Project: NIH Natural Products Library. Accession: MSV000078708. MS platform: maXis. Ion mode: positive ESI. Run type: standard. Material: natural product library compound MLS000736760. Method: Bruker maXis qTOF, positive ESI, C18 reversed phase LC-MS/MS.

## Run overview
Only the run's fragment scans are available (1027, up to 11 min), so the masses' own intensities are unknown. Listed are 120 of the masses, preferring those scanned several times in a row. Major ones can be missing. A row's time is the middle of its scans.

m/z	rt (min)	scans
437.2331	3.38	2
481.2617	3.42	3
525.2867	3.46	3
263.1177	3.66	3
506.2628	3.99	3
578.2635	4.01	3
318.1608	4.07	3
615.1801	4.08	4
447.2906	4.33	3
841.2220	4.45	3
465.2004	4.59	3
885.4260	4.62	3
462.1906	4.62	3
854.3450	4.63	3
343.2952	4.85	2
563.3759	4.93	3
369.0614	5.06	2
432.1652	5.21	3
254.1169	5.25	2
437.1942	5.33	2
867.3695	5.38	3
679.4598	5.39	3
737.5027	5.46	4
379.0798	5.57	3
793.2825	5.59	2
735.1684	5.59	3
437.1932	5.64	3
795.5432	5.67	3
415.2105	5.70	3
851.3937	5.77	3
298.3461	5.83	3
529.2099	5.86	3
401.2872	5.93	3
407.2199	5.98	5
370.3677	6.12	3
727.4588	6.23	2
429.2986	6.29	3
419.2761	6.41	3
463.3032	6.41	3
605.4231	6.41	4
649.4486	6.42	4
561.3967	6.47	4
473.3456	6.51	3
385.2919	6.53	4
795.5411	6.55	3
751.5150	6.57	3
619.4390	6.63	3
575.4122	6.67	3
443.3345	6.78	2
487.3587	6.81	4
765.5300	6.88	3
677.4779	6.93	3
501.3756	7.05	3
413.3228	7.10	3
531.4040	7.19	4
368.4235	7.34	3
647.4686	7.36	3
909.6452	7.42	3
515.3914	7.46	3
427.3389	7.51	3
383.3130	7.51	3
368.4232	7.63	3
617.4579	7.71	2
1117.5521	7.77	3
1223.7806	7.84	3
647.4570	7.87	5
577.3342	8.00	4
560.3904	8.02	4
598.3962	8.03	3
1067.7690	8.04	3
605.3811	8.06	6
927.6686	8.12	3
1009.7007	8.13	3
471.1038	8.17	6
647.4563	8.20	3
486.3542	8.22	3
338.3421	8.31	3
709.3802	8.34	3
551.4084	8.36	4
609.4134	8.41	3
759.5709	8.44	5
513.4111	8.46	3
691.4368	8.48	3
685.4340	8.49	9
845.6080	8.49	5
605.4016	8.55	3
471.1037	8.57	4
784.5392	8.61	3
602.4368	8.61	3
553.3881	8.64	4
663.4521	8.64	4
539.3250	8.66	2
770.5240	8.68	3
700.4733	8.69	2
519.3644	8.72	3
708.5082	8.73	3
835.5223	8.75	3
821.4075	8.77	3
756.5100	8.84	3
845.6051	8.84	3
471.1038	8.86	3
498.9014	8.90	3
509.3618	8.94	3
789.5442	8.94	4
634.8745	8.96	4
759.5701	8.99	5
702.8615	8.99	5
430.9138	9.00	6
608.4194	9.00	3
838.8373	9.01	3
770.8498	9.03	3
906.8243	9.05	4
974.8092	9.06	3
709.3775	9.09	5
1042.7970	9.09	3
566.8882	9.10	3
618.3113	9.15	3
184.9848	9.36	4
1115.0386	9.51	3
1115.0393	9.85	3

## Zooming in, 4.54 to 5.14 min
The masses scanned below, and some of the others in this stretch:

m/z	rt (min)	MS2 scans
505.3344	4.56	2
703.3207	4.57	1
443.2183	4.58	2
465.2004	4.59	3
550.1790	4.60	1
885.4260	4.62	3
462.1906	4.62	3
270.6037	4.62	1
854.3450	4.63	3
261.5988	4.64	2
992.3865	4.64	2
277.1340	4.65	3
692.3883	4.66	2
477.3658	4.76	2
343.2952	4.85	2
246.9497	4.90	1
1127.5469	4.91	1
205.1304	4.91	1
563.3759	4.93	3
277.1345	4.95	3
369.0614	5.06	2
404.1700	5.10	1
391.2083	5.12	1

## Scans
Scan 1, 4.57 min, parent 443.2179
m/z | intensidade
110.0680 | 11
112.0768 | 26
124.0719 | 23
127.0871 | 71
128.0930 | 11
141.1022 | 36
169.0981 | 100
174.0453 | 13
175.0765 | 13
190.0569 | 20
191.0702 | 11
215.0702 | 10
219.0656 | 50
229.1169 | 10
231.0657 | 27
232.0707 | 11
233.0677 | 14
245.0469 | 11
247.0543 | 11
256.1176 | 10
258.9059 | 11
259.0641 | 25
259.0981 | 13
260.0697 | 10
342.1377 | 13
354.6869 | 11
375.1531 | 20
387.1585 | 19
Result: [M+H]+ of C24H30N2O6; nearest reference Cc1c(C)c2c(OCC(=O)N3CCC(C(N)=O)CC3)cc3c(c2oc1=O)CCC(C)(C)O3, or a close isomer.
Assigned peaks: 387.1585 = C20H23N2O6+; 259.0981 = C15H15O4+; 231.0657 = C13H11O4+; 219.0656 = C12H11O4+; 191.0702 = C11H11O3+; 175.0765 = C11H11O2+; 169.0981 = C8H13N2O2+; 141.1022 = C7H13N2O+; 127.0871 = C6H11N2O+; 112.0768 = C6H10NO+

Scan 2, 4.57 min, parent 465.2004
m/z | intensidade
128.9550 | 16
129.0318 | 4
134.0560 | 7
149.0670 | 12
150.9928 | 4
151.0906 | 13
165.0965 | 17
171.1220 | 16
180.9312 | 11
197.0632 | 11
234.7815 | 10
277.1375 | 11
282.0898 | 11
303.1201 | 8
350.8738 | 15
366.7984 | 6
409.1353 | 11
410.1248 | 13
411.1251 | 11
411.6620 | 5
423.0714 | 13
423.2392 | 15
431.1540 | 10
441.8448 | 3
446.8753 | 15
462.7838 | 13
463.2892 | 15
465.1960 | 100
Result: Comes out with scan 1, and the two masses fit one molecule, C24H30N2O6, as [M+H]+ there and [M+Na]+ here. That would make the ion C24H30N2NaO6+.

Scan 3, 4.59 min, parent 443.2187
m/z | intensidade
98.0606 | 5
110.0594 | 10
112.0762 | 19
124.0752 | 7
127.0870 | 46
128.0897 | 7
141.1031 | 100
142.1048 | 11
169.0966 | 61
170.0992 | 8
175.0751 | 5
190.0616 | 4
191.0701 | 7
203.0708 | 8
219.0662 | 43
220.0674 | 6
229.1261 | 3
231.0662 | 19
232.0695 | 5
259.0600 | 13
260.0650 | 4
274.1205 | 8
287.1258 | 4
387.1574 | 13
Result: C24H30N2O6, [M+H]+, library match (level 2). SMILES Cc1c(C)c2c(OCC(=O)N3CCC(C(N)=O)CC3)cc3c(c2oc1=O)CCC(C)(C)O3.
Assigned peaks: 387.1574 = C20H23N2O6+; 259.0600 = C14H11O5+; 231.0662 = C13H11O4+; 219.0662 = C12H11O4+; 203.0708 = C12H11O3+; 191.0701 = C11H11O3+; 175.0751 = C11H11O2+; 169.0966 = C8H13N2O2+ (*CC(=O)N1CCC(C(N)=O)CC1); 141.1031 = C7H13N2O+; 127.0870 = C6H11N2O+ (*N1CCC(C(N)=O)CC1); 124.0752 = C7H10NO+; 112.0762 = C6H10NO+; 110.0594 = C6H8NO+; 98.0606 = C5H8NO+

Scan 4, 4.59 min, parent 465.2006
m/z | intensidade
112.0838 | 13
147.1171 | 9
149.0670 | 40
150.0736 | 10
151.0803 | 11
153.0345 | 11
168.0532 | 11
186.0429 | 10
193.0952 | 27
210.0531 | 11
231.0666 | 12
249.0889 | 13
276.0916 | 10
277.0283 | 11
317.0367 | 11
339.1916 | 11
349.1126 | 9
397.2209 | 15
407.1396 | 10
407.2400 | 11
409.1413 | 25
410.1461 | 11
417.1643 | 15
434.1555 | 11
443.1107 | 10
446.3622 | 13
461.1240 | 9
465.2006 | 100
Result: Elutes with scan 3, and the two masses fit one molecule, C24H30N2O6, as [M+H]+ there and [M+Na]+ here. Tentatively Cc1c(C)c2c(OCC(=O)N3CCC(C(N)=O)CC3)cc3c(c2oc1=O)CCC(C)(C)O3 (C24H30N2O6, [M+Na]+). This ion alone may not settle the call. (p = 0.55).
Assigned peaks: 465.2006 = C24H30N2NaO6+ (precursor); 434.1555 = C23H25NNaO6+; 409.1413 = C20H22N2NaO6+; 231.0666 = C13H11O4+; 193.0952 = C8H14N2NaO2+; 147.1171 = C11H15+

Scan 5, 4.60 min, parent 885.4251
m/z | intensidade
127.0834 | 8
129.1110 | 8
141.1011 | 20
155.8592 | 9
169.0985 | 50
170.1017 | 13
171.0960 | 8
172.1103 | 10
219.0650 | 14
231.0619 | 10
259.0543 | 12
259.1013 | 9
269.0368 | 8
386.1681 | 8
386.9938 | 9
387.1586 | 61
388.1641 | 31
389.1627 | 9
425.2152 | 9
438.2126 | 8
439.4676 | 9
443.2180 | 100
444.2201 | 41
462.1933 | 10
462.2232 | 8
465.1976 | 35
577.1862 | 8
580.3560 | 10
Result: Elutes with scan 3, and the two masses fit one molecule, C24H30N2O6, as [M+H]+ there and [2M+H]+ here. The ion is then C48H61N4O12+.
Assigned peaks: 231.0619 = C8H11N2O6+; 169.0985 = C8H13N2O2+; 141.1011 = C7H13N2O+

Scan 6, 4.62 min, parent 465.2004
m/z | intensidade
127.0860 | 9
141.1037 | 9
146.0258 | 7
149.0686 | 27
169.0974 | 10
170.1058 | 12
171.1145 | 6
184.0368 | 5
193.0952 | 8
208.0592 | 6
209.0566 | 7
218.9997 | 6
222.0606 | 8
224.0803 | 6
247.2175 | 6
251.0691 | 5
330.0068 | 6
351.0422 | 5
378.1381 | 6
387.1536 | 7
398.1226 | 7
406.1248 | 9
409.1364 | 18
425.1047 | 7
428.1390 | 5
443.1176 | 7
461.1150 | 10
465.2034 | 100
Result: Appears at about the same time as scan 3, and together they fit one molecule, C24H30N2O6, as [M+H]+ there and [M+Na]+ here. Tentatively Cc1c(C)c2c(OCC(=O)N3CCC(C(N)=O)CC3)cc3c(c2oc1=O)CCC(C)(C)O3 (C24H30N2O6, [M+Na]+). This ion alone may not settle the call. (p = 0.53).
Assigned peaks: 465.2034 = C24H30N2NaO6+ (precursor); 409.1364 = C20H22N2NaO6+; 406.1248 = C21H21NNaO6+; 387.1536 = C18H24N2NaO6+; 378.1381 = C22H20NO5+; 218.9997 = C7H4N2NaO5+; 193.0952 = C8H14N2NaO2+; 184.0368 = C9H7NNaO2+; 149.0686 = C6H10N2NaO+; 141.1037 = C7H13N2O+

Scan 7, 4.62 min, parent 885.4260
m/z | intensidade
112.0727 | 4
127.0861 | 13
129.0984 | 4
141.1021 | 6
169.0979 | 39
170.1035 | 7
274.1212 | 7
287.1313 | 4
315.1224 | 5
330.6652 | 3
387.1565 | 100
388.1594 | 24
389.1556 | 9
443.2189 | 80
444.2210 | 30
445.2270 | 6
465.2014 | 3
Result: Elutes with scan 3, and together they fit one molecule, C24H30N2O6, as [M+H]+ there and [2M+H]+ here. Tentatively Cc1c(C)c2c(OCC(=O)N3CCC(C(N)=O)CC3)cc3c(c2oc1=O)CCC(C)(C)O3 (C24H30N2O6, [2M+H]+). This ion alone may not settle the call. (p = 0.50).
Assigned peaks: 169.0979 = C8H13N2O2+; 141.1021 = C7H13N2O+; 127.0861 = C6H11N2O+

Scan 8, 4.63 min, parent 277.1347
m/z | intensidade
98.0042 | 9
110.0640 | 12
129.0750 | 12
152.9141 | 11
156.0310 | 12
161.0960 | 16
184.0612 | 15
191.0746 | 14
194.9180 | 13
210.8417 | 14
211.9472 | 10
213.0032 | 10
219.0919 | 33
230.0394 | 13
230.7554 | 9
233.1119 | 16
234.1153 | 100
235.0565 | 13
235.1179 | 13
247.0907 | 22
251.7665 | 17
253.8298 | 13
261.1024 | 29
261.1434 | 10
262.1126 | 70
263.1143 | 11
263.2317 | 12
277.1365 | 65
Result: Ion formula C18H17N2O+; adduct and structure open. (p = 0.99). Likely class: Indoles and derivatives.
Assigned peaks: 277.1365 = C18H17N2O+ (precursor); 261.1024 = C17H13N2O+; 219.0919 = C15H11N2+; 161.0960 = C11H13O+

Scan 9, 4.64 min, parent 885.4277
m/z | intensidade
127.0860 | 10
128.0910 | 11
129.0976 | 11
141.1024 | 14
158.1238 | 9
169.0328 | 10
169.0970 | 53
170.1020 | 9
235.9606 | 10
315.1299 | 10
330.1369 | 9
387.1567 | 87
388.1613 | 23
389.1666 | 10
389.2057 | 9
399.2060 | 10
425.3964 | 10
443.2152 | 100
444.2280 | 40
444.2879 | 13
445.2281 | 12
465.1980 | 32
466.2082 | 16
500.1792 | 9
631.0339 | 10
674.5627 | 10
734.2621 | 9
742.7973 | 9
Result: Elutes with scan 3, and the two masses fit one molecule, C24H30N2O6, as [M+H]+ there and [2M+H]+ here. So this ion is probably C48H61N4O12+.
Assigned peaks: 169.0970 = C8H13N2O2+; 141.1024 = C7H13N2O+; 127.0860 = C6H11N2O+

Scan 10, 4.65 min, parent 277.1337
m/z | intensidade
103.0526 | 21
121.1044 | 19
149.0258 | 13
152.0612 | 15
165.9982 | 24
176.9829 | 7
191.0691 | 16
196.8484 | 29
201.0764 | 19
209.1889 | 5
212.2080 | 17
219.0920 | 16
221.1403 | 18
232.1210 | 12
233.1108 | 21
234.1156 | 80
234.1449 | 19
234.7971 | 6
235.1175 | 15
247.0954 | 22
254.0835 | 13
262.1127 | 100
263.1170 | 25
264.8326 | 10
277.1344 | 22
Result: Ion formula C18H17N2O+; adduct and structure open.

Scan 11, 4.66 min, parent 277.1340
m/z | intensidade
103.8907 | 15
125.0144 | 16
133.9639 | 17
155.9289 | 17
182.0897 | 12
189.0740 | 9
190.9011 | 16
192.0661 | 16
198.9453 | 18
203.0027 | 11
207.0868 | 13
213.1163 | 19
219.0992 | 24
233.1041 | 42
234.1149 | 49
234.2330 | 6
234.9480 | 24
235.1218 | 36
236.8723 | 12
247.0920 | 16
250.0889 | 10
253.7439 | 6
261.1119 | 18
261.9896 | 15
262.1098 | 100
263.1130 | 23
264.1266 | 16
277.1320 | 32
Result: Ion formula C18H17N2O+; adduct and structure open. Much of the strong signal is not assigned to this ion.

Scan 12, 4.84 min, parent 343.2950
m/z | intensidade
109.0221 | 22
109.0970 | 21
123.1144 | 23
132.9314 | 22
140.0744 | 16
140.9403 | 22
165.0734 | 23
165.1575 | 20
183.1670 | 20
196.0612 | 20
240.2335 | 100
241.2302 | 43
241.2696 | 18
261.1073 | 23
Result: Ion formula C19H39N2O3+; adduct and structure open. Much of the strong signal is not assigned to this ion.

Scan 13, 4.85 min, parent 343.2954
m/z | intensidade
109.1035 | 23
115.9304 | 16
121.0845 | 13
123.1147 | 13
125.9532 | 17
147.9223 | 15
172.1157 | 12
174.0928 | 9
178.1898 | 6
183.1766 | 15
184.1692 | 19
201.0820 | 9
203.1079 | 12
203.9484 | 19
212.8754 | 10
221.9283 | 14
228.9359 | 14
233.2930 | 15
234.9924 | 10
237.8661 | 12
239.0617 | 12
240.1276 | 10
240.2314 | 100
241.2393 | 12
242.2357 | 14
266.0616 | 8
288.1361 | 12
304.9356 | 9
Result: Best ion formula, uncertain: C19H39N2O3+. Much of the strong signal is not assigned to this ion.

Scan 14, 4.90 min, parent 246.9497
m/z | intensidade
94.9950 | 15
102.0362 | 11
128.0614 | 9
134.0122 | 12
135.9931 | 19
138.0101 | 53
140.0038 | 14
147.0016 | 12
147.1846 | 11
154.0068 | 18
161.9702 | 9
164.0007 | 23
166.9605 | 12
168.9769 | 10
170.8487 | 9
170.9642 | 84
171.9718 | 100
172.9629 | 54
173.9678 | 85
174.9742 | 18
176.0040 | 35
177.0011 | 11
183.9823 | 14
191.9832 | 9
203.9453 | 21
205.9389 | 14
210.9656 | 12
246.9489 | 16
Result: Best ion formula, uncertain: C8H5Cl2N2OS+. (p = 0.60).
Ranked candidates for C8H4Cl2N2OS [M+H]+: 29% 5-(2,4-dichlorophenyl)-3H-1,3,4-oxadiazole-2-thione, S=c1[nH]nc(-c2ccc(Cl)cc2Cl)o1; 4% 4-(2,6-dichlorophenyl)-1,2,5-thiadiazol-3-one, Oc1nsnc1-c1c(Cl)cccc1Cl; 67% none of these
Assigned peaks: 246.9489 = C8H5Cl2N2OS+ (precursor); 203.9453 = C7H4Cl2NS+; 171.9718 = C7H4Cl2N+; 154.0068 = C7H5ClNO+; 138.0101 = C7H5ClN+; 94.9950 = C5H3S+

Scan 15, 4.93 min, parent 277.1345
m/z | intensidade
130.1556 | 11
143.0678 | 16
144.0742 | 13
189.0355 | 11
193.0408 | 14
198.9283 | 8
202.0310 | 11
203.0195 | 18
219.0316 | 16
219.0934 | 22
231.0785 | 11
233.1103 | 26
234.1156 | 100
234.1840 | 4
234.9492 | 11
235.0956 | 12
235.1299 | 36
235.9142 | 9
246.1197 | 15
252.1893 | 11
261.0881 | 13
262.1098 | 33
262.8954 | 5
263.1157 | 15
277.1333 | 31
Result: Ion formula C18H17N2O+; adduct and structure open. (p = 0.98).
Assigned peaks: 277.1333 = C18H17N2O+ (precursor); 233.1103 = C16H13N2+; 231.0785 = C17H11O+; 219.0934 = C15H11N2+

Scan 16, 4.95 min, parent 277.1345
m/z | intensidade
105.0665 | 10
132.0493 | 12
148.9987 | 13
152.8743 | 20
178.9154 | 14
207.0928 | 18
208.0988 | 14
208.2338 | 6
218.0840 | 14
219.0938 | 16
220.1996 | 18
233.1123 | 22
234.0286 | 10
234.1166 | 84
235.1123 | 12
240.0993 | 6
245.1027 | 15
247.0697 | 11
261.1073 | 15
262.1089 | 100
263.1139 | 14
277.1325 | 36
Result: Ion formula C18H17N2O+; adduct and structure open. (p = 0.99).
Assigned peaks: 277.1325 = C18H17N2O+ (precursor); 235.1123 = C17H15O+; 219.0938 = C15H11N2+; 207.0928 = C14H11N2+

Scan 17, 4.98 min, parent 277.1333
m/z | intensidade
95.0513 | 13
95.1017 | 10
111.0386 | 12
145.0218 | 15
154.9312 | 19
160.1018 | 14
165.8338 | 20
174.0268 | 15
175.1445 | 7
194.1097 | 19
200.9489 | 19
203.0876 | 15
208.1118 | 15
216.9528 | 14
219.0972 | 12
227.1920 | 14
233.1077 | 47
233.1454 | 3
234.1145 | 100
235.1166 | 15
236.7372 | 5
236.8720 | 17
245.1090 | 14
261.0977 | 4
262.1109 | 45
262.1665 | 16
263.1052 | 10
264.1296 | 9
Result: Ion formula C18H17N2O+; adduct and structure open. (p = 0.99).
Assigned peaks: 245.1090 = C17H13N2+; 233.1077 = C16H13N2+; 208.1118 = C15H14N+; 203.0876 = C16H11+; 95.0513 = C6H7O+

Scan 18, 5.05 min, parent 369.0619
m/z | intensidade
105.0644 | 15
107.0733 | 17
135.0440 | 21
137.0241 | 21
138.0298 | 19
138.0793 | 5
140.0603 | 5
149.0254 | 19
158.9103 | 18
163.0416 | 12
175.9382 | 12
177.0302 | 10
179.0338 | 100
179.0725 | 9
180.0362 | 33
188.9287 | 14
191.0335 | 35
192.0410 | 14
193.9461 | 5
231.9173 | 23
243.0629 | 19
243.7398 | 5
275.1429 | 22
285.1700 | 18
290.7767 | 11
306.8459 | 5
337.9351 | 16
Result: Best ion formula, uncertain: C19H13O8+.

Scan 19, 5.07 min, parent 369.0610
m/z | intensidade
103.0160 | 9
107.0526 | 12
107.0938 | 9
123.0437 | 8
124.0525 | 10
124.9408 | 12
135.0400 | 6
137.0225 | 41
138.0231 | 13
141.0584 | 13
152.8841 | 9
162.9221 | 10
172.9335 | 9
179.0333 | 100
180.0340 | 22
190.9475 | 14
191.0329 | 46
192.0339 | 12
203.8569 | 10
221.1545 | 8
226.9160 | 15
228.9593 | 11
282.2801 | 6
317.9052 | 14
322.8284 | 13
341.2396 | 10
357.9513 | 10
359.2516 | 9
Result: Best ion formula, uncertain: C19H13O8+. (p = 0.60).
Ranked candidates for C19H12O8 [M+H]+: 20% O=c1oc2cc(O)ccc2c(O)c1Cc1c(O)c2ccc(O)cc2oc1=O; 19% 3,3'-methylenebis(4,6-dihydroxycoumarin), O=c1oc2ccc(O)cc2c(O)c1Cc1c(O)c2cc(O)ccc2oc1=O; 61% none of these
Assigned peaks: 191.0329 = C10H7O4+; 179.0333 = C9H7O4+; 137.0225 = C7H5O3+; 123.0437 = C7H7O2+

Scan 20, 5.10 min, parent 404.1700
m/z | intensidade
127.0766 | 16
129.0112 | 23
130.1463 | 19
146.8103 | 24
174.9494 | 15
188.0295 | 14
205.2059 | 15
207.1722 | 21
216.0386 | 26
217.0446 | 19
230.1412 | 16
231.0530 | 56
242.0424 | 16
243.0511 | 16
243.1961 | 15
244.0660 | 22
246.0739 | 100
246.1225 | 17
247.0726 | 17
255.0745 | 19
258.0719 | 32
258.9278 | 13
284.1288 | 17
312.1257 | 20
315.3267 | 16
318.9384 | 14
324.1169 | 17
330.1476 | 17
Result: Best ion formula, uncertain: C21H26NO7+. (p = 0.83).
Assigned peaks: 312.1257 = C18H18NO4+; 284.1288 = C17H18NO3+; 243.0511 = C10H11O7+; 230.1412 = C11H20NO4+; 127.0766 = C7H11O2+

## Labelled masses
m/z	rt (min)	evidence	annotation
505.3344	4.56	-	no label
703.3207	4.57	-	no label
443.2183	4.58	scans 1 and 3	putatively Cc1c(C)c2c(OCC(=O)N3CCC(C(N)=O)CC3)cc3c(c2oc1=O)CCC(C)(C)O3, C24H30N2O6 [M+H]+
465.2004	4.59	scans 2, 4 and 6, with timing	probably [M+Na]+ of the molecule that gives 443.2183 (C24H30N2O6)
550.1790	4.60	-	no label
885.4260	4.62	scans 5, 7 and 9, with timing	probably [2M+H]+ of the molecule that gives 443.2183 (C24H30N2O6)
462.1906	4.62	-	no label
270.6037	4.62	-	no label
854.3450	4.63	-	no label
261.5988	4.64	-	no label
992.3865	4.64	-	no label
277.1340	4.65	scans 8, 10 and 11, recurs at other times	C18H17N2O+ (perhaps background, or a peak's tail)
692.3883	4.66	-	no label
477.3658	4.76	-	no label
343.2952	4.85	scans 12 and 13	probably C19H39N2O3+ (the spectrum may be mixed)
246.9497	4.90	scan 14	tentatively C8H5Cl2N2OS+
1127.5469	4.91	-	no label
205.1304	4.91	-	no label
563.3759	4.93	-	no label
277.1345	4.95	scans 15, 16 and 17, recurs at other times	C18H17N2O+ (perhaps background, or a peak's tail)
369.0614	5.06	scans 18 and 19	tentatively C19H13O8+
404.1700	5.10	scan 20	tentatively C21H26NO7+
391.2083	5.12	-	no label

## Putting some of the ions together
- At 4.58 min, 3 masses probably come from one molecule, putatively Cc1c(C)c2c(OCC(=O)N3CCC(C(N)=O)CC3)cc3c(c2oc1=O)CCC(C)(C)O3 (C24H30N2O6): 443.2183 [M+H]+, 465.2004 [M+Na]+ and 885.4260 [2M+H]+.